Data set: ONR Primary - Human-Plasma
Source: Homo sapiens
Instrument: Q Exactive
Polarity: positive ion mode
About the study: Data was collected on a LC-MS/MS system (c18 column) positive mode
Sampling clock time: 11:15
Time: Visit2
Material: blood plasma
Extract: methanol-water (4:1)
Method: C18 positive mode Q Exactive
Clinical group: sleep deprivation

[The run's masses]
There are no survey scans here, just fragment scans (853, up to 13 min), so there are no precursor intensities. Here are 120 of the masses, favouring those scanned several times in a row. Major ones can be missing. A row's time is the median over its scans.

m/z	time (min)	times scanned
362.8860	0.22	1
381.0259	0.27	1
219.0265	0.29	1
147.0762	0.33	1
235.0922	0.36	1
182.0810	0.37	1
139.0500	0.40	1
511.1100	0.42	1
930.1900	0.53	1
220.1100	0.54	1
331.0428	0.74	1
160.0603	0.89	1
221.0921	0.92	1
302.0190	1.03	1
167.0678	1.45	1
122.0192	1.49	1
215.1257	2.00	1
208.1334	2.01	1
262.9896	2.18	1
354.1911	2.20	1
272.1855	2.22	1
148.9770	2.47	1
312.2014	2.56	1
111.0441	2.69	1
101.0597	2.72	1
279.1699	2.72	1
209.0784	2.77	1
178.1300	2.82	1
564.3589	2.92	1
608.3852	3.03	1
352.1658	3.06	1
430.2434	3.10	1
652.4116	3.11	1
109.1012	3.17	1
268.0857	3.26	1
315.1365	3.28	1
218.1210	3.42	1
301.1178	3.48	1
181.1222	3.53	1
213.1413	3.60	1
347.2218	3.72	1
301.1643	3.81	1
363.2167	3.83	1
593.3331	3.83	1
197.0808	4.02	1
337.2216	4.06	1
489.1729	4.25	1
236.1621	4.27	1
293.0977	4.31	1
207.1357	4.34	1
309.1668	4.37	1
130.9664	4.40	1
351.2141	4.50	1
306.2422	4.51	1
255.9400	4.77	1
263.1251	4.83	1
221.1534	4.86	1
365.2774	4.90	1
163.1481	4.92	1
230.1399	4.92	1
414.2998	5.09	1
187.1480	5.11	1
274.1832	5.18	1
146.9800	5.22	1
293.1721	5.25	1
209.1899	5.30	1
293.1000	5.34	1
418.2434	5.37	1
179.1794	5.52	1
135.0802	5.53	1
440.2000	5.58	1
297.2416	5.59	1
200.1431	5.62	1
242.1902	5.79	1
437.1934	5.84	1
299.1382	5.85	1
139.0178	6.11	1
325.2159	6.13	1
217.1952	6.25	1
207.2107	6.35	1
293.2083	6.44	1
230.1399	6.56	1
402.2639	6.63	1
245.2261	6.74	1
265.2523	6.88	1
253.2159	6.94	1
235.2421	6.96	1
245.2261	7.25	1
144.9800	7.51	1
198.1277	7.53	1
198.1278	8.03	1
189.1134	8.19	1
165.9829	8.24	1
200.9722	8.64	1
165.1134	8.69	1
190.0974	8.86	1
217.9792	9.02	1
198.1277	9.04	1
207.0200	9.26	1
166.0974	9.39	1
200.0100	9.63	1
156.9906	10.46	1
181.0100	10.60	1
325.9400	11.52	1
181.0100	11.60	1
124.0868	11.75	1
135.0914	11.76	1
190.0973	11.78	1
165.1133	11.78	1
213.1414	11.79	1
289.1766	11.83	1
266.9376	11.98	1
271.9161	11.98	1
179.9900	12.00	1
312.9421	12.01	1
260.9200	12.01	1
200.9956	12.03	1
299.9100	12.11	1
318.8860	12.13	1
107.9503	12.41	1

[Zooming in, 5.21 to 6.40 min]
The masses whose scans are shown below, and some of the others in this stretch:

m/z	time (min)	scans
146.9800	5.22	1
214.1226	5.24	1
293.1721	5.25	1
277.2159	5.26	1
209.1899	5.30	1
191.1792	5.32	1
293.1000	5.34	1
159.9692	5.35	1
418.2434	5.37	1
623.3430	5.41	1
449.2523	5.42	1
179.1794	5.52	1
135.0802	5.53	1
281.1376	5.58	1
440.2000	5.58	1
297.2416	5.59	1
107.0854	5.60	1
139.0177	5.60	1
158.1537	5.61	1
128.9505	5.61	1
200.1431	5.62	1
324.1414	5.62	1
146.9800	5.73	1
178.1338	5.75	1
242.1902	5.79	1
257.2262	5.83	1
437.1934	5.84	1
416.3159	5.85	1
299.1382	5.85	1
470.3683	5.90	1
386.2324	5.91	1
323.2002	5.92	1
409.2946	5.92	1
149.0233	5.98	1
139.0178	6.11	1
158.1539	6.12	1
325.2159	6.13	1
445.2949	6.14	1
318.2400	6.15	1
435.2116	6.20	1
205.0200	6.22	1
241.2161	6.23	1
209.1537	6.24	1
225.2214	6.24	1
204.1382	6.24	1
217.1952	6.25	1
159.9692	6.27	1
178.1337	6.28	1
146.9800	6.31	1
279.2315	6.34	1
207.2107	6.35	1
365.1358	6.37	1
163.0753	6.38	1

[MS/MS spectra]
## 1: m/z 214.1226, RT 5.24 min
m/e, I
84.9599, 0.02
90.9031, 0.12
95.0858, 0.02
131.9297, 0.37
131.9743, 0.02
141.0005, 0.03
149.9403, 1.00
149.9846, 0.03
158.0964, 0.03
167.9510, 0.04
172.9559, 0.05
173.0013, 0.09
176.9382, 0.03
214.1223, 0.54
Best ion formula, uncertain: C14H16NO+. This ion alone may not settle the call. Much of the strong signal is not assigned to this ion.

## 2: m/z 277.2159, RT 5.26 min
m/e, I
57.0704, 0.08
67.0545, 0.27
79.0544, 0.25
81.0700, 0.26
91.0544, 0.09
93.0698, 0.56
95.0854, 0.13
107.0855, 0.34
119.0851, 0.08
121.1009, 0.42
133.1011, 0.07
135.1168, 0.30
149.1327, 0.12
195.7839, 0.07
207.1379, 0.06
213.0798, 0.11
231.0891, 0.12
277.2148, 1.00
Composition C18H29O2+; not identified further. Confidence 1.00. Likely class: Fatty Acyls.
Peak formulas, by exact mass:
  277.2148 C18H29O2+ (precursor)
  207.1379 C13H19O2+ (loss of C5H10)
  149.1327 C11H17+
  135.1168 C10H15+
  133.1011 C10H13+
  121.1009 C9H13+
  119.0851 C9H11+
  107.0855 C8H11+
  95.0854 C7H11+
  93.0698 C7H9+
  91.0544 C7H7+
  81.0700 C6H9+
  79.0544 C6H7+
  67.0545 C5H7+
  57.0704 C4H9+

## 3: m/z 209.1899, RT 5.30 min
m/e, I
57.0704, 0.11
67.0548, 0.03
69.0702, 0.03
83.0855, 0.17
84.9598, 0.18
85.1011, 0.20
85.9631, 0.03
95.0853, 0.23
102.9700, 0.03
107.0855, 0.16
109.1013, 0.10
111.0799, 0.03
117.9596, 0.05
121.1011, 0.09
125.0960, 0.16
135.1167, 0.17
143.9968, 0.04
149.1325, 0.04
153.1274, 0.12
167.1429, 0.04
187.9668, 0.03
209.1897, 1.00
Composition C14H25O+; not identified further. Confidence 1.00.
Peak formulas, by exact mass:
  209.1897 C14H25O+ (precursor)
  167.1429 C11H19O+ (loss of C3H6)
  153.1274 C10H17O+ (loss of C4H8)
  149.1325 C11H17+ (loss of C3H8O)
  135.1167 C10H15+ (loss of C4H10O)
  125.0960 C8H13O+ (loss of C6H12)
  121.1011 C9H13+ (loss of C5H12O)
  111.0799 C7H11O+ (loss of C7H14)
  109.1013 C8H13+
  107.0855 C8H11+
  95.0853 C7H11+
  85.1011 C6H13+
  83.0855 C6H11+
  69.0702 C5H9+
  67.0548 C5H7+
  57.0704 C4H9+

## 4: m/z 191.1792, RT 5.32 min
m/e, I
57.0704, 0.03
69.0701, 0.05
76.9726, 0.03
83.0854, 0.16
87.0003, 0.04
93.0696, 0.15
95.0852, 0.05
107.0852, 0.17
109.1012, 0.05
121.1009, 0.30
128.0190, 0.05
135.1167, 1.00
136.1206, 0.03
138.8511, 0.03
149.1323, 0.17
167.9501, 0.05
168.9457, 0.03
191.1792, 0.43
Composition C14H23+; not identified further. Confidence 1.00.
Peak formulas, by exact mass:
  191.1792 C14H23+ (precursor)
  149.1323 C11H17+ (loss of C3H6)
  135.1167 C10H15+ (loss of C4H8)
  121.1009 C9H13+ (loss of C5H10)
  109.1012 C8H13+ (loss of C6H10)
  107.0852 C8H11+ (loss of C6H12)
  95.0852 C7H11+ (loss of C7H12)
  93.0696 C7H9+ (loss of C7H14)
  83.0854 C6H11+
  69.0701 C5H9+

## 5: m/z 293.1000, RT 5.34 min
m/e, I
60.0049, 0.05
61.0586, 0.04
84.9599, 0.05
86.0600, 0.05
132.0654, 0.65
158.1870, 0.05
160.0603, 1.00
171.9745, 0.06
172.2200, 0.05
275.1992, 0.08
Small ions: 160.0603 C6H10NO4+, 132.0654 C5H10NO3+.

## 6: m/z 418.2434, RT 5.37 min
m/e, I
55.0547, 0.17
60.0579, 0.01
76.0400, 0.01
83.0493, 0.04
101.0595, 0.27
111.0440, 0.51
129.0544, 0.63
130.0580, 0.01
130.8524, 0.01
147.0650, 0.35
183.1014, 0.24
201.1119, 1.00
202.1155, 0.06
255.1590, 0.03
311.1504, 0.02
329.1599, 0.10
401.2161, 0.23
Composition C20H36NO8+; not identified further. Confidence 1.00.
Peak formulas, by exact mass:
  401.2161 C20H33O8+ (loss of NH3)
  329.1599 C16H25O7+ (loss of C4H11NO)
  201.1119 C10H17O4+
  183.1014 C10H15O3+
  147.0650 C6H11O4+
  129.0544 C6H9O3+
  111.0440 C6H7O2+
  101.0595 C5H9O2+
  83.0493 C5H7O+
  55.0547 C4H7+

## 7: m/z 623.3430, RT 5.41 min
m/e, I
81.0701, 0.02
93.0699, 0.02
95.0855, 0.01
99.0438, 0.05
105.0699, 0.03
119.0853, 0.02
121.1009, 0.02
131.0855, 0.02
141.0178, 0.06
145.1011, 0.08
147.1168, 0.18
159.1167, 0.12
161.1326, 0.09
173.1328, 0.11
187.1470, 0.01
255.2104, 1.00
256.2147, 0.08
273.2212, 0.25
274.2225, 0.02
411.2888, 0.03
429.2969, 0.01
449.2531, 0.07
C33H51O11+; most likely C33H50O11 as [M+H]+. No structure assigned. Confidence 0.95. Likely class: Steroids and steroid derivatives.
Structure candidates for C33H50O11 [M+H]+, most likely first:
  CC1C2C(CC3C4CCC5CC(OC6OC(C(=O)O)C(O)C(O)C6O)CCC5(C)C4CCC32C)OC12CCC(C(=O)O)CO2 (in silico), p=14%
  not listed, p=86%
Peak formulas, by exact mass:
  449.2531 C25H37O7+
  273.2212 C19H29O+
  255.2104 C19H27+
  173.1328 C13H17+
  161.1326 C12H17+
  159.1167 C12H15+
  147.1168 C11H15+
  145.1011 C11H13+
  141.0178 C6H5O4+
  99.0438 C5H7O2+

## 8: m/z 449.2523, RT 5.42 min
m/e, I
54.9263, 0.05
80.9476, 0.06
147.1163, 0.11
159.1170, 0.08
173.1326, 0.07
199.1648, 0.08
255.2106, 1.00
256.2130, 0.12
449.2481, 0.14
Composition C25H37O7+; not identified further. Confidence 0.99. Likely class: Steroids and steroid derivatives.
Peak formulas, by exact mass:
  449.2481 C25H37O7+ (precursor)
  255.2106 C19H27+
  173.1326 C13H17+
  159.1170 C12H15+
  147.1163 C11H15+

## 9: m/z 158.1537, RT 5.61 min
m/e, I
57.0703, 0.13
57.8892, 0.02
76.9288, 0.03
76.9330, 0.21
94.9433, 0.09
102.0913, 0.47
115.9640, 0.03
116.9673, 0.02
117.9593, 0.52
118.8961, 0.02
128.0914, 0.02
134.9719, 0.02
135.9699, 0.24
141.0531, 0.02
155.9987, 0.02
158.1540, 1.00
C9H20NO+; most likely C9H19NO as [M+H]+. No structure assigned.

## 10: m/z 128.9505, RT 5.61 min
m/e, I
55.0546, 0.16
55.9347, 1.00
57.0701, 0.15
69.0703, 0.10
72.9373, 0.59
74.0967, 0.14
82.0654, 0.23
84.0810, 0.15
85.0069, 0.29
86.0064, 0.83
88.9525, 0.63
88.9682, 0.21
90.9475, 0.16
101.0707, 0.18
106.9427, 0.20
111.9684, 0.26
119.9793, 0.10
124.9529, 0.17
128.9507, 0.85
Likely inorganic or metal-containing ion. Confidence 0.80.

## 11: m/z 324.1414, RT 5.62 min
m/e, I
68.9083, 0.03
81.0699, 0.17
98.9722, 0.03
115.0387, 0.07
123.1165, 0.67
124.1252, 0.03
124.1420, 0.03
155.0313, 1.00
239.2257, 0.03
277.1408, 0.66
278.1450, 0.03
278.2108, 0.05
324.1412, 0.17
C14H23NNaO6+; most likely C14H23NO6 as [M+Na]+. No structure assigned. Confidence 0.96. Likely class: Fatty Acyls.
Peak formulas, by exact mass:
  324.1412 C14H23NNaO6+ (precursor)
  155.0313 C5H8NaO4+
  123.1165 C9H15+
  115.0387 C5H7O3+
  81.0699 C6H9+

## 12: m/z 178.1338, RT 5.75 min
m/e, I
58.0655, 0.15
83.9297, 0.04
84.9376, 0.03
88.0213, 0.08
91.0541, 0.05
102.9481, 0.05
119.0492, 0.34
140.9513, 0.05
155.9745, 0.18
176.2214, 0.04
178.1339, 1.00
Best ion formula, uncertain: C10H16N3+. The call may need more than this one scan.

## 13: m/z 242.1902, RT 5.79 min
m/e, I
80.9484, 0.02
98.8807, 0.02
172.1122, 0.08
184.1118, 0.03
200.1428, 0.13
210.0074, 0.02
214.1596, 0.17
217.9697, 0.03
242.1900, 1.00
Composition C17H24N+; not identified further. Confidence 0.99.
Peak formulas, by exact mass:
  242.1900 C17H24N+ (precursor)
  214.1596 C15H20N+ (loss of C2H4)
  200.1428 C14H18N+ (loss of C3H6)
  184.1118 C13H14N+ (loss of C4H10)
  172.1122 C12H14N+ (loss of C5H10)

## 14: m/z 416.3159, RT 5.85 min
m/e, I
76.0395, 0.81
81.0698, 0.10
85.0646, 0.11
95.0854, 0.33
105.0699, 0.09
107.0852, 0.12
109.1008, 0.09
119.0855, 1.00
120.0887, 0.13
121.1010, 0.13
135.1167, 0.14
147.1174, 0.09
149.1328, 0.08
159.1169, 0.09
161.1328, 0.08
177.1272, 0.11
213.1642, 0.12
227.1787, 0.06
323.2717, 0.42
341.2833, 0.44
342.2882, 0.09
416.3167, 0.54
Composition C26H42NO3+; not identified further. Confidence 1.00. Likely class: Steroids and steroid derivatives.
Peak formulas, by exact mass:
  416.3167 C26H42NO3+ (precursor)
  341.2833 C24H37O+ (loss of C2H5NO2)
  227.1787 C17H23+
  213.1642 C16H21+
  177.1272 C12H17O+
  161.1328 C12H17+
  159.1169 C12H15+
  149.1328 C11H17+
  147.1174 C11H15+
  135.1167 C10H15+
  121.1010 C9H13+
  119.0855 C9H11+
  109.1008 C8H13+
  107.0852 C8H11+
  105.0699 C8H9+
  95.0854 C7H11+
  85.0646 C5H9O+
  81.0698 C6H9+
  76.0395 C2H6NO2+

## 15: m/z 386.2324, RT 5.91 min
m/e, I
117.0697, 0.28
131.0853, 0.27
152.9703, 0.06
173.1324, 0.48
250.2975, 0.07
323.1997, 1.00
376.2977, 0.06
Tentatively CC(C(=O)O)c1ccc(CCCCCc2ccc(C(C)C(=O)O)cc2)cc1 (C23H28O4, [M+NH4]+). Confidence 0.52.
Structure candidates for C23H28O4 [M+NH4]+, most likely first:
  CC(C(=O)O)c1ccc(CCCCCc2ccc(C(C)C(=O)O)cc2)cc1, p=52%
  2-[4-[7-[4-(carboxymethyl)phenyl]heptyl]phenyl]acetic acid, O=C(O)Cc1ccc(CCCCCCCc2ccc(CC(=O)O)cc2)cc1, p=9%
  CC(C(=O)O)c1ccc(CC(C)(C)Cc2ccc(C(C)C(=O)O)cc2)cc1, p=5%
  not listed, p=34%
Peak formulas, by exact mass:
  323.1997 C22H27O2+ (loss of CH5NO2)
  173.1324 C13H17+
  131.0853 C10H11+
  117.0697 C9H9+

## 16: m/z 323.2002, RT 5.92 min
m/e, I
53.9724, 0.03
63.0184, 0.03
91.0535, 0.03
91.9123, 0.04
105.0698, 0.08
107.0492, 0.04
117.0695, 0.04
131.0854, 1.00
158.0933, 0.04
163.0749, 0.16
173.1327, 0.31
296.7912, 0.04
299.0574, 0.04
Composition C22H27O2+; not identified further. Confidence 0.99.
Peak formulas, by exact mass:
  173.1327 C13H17+
  163.0749 C10H11O2+
  131.0854 C10H11+
  105.0698 C8H9+

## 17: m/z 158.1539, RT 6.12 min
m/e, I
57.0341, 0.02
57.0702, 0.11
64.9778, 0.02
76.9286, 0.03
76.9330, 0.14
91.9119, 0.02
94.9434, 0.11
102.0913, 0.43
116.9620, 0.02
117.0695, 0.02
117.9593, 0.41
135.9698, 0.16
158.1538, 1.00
C9H20NO+; most likely C9H19NO as [M+H]+. No structure assigned.

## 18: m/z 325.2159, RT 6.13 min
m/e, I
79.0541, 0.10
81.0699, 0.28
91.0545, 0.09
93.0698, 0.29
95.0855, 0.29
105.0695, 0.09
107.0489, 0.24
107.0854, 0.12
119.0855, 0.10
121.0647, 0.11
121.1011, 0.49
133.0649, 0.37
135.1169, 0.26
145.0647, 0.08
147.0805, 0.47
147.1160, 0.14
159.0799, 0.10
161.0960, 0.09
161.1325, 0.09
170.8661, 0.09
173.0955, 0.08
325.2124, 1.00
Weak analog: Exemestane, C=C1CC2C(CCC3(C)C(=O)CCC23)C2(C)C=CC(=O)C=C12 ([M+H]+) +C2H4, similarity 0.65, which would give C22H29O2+. Ranked ion formulas (unconfirmed): C22H29O2+ 0.88. If C22H29O2+: fragments: 173.0955 C12H13O+, 161.1325 C12H17+, 161.0960 C11H13O+, 159.0799 C11H11O+, 147.1160 C11H15+, 147.0805 C10H11O+, 145.0647 C10H9O+, 135.1169 C10H15+, 133.0649 C9H9O+, 121.1011 C9H13+, 121.0647 C8H9O+, 119.0855 C9H11+, 107.0854 C8H11+, 107.0489 C7H7O+, 105.0695 C8H9+, 95.0855 C7H11+, 93.0698 C7H9+, 91.0545 C7H7+, 81.0699 C6H9+, 79.0541 C6H7+.

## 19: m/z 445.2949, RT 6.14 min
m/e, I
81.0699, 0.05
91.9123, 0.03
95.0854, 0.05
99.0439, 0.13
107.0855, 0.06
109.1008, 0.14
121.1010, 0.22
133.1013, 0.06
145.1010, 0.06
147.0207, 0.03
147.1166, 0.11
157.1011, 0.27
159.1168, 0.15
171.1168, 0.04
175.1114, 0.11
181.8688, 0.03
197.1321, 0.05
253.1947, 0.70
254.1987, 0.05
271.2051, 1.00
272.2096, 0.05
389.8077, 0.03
C27H41O5+; most likely C27H40O5 as [M+H]+. No structure assigned. Confidence 0.96. Likely class: Steroids and steroid derivatives.
Peak formulas, by exact mass:
  271.2051 C19H27O+
  253.1947 C19H25+
  197.1321 C15H17+
  175.1114 C12H15O+
  159.1168 C12H15+
  157.1011 C12H13+
  147.1166 C11H15+
  145.1010 C11H13+
  133.1013 C10H13+
  121.1010 C9H13+
  109.1008 C8H13+
  107.0855 C8H11+
  99.0439 C5H7O2+
  95.0854 C7H11+
  81.0699 C6H9+

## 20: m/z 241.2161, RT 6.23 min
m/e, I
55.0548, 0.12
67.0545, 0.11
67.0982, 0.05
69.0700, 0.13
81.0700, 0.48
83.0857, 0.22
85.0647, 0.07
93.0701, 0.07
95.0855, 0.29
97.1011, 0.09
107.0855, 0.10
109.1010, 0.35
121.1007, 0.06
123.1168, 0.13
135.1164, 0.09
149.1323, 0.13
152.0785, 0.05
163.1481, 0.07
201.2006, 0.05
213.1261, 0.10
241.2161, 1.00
C15H29O2+; most likely C15H28O2 as [M+H]+. No structure assigned. Confidence 0.85.
Peak formulas, by exact mass:
  241.2161 C15H29O2+ (precursor)
  163.1481 C12H19+
  123.1168 C9H15+
  121.1007 C9H13+
  109.1010 C8H13+
  107.0855 C8H11+
  97.1011 C7H13+
  95.0855 C7H11+
  93.0701 C7H9+
  85.0647 C5H9O+
  83.0857 C6H11+
  81.0700 C6H9+
  69.0700 C5H9+
  67.0545 C5H7+
  55.0548 C4H7+

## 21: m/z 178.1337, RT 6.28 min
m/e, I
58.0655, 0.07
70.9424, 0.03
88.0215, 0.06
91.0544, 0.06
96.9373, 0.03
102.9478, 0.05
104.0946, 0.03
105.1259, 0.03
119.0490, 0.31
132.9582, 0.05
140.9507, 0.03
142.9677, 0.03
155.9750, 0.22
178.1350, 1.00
Best ion formula, uncertain: C10H16N3+. The call may need more than this one scan.

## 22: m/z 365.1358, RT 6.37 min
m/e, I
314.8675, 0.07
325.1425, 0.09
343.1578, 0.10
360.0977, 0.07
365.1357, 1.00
Best ion formula, uncertain: C20H22NaO5+.

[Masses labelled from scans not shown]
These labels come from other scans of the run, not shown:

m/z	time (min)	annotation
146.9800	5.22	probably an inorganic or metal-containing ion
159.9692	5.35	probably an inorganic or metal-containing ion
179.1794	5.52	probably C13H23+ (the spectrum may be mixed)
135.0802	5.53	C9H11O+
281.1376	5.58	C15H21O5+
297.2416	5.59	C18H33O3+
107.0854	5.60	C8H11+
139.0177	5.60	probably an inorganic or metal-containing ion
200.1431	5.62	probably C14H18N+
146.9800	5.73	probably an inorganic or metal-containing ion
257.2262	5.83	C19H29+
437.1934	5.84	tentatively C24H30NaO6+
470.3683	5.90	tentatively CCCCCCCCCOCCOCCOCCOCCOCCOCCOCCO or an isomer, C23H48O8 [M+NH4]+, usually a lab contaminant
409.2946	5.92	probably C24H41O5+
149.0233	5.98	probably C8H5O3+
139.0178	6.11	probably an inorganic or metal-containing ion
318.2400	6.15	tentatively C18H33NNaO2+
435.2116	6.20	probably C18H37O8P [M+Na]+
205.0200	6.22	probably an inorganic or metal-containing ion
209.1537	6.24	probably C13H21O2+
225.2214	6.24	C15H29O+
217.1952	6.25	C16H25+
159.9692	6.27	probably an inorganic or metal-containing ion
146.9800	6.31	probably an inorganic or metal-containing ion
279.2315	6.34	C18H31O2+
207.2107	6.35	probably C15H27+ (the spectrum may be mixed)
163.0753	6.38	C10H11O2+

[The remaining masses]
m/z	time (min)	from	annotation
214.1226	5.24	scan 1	tentatively C14H16NO+ (the spectrum may be mixed)
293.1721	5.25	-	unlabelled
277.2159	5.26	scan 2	C18H29O2+
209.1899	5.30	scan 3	C14H25O+
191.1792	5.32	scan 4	C14H23+
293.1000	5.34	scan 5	unlabelled
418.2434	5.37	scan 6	C20H36NO8+
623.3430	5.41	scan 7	probably C33H50O11 [M+H]+
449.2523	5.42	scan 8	C25H37O7+
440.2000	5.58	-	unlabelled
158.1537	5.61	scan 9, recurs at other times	probably C9H19NO [M+H]+ (perhaps background, or a peak's tail)
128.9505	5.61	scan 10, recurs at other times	probably an inorganic or metal-containing ion (perhaps background, or a peak's tail)
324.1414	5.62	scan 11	probably C14H23NO6 [M+Na]+
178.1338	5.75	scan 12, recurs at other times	tentatively C10H16N3+ (perhaps background, or a peak's tail)
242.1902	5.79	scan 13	C17H24N+
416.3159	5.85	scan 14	C26H42NO3+
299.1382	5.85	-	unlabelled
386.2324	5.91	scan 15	tentatively CC(C(=O)O)c1ccc(CCCCCc2ccc(C(C)C(=O)O)cc2)cc1, C23H28O4 [M+NH4]+
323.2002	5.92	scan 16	C22H27O2+
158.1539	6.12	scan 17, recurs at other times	probably C9H19NO [M+H]+ (perhaps background, or a peak's tail)
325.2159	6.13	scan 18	unlabelled
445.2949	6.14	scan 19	probably C27H40O5 [M+H]+
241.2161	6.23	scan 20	probably C15H28O2 [M+H]+
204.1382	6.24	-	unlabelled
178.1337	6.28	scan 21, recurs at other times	tentatively C10H16N3+ (perhaps background, or a peak's tail)
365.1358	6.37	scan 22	tentatively C20H22NaO5+